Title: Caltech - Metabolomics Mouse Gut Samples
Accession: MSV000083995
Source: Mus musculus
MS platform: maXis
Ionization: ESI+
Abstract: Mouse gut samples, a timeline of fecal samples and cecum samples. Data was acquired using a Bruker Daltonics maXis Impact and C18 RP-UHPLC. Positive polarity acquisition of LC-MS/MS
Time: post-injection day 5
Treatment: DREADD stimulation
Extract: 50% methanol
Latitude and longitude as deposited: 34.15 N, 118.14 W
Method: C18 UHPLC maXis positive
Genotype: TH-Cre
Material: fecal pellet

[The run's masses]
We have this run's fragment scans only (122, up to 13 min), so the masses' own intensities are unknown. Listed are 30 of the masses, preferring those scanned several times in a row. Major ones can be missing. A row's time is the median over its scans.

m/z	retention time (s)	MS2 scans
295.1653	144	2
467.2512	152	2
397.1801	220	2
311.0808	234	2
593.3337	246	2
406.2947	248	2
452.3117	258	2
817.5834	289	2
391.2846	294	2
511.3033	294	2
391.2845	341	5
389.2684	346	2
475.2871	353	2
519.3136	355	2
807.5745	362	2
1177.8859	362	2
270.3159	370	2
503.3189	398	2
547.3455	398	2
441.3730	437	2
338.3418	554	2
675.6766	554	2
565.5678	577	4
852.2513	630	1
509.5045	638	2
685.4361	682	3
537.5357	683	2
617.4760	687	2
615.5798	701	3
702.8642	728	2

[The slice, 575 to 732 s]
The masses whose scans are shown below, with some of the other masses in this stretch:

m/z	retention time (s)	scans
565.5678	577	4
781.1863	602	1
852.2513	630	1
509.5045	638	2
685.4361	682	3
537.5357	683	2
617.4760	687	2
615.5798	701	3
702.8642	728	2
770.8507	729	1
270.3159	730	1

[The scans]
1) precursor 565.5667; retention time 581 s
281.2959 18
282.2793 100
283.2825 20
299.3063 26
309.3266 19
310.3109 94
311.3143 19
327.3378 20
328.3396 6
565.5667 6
Best ion formula, uncertain: C36H73N2O2+. The call may need more than this one scan.

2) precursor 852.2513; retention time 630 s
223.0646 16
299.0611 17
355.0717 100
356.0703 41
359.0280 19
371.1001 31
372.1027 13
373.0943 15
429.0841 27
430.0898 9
Reads as siloxane background ion.

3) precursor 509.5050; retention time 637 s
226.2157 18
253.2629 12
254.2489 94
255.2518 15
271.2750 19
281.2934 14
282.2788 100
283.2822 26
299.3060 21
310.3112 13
Best ion formula, uncertain: C32H65N2O2+. A better scan would help confirm this.

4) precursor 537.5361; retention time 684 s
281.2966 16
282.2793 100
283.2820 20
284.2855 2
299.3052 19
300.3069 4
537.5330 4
Composition C34H69N2O2+; not identified further.

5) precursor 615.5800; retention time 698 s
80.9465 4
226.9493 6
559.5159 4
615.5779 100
Reads as inorganic or metal-containing ion. A better scan would help confirm this.

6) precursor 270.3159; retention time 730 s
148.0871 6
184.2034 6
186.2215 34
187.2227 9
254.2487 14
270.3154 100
Composition C18H40N+; not identified further. A better scan would help confirm this.

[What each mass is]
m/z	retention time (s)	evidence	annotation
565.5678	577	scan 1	tentatively C36H73N2O2+
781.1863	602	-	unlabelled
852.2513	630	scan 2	probably a siloxane background ion
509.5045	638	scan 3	tentatively C32H65N2O2+
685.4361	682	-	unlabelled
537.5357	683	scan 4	probably C34H69N2O2+
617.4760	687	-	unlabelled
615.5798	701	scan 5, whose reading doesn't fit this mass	unlabelled
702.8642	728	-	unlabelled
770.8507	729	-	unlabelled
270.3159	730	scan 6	probably C18H40N+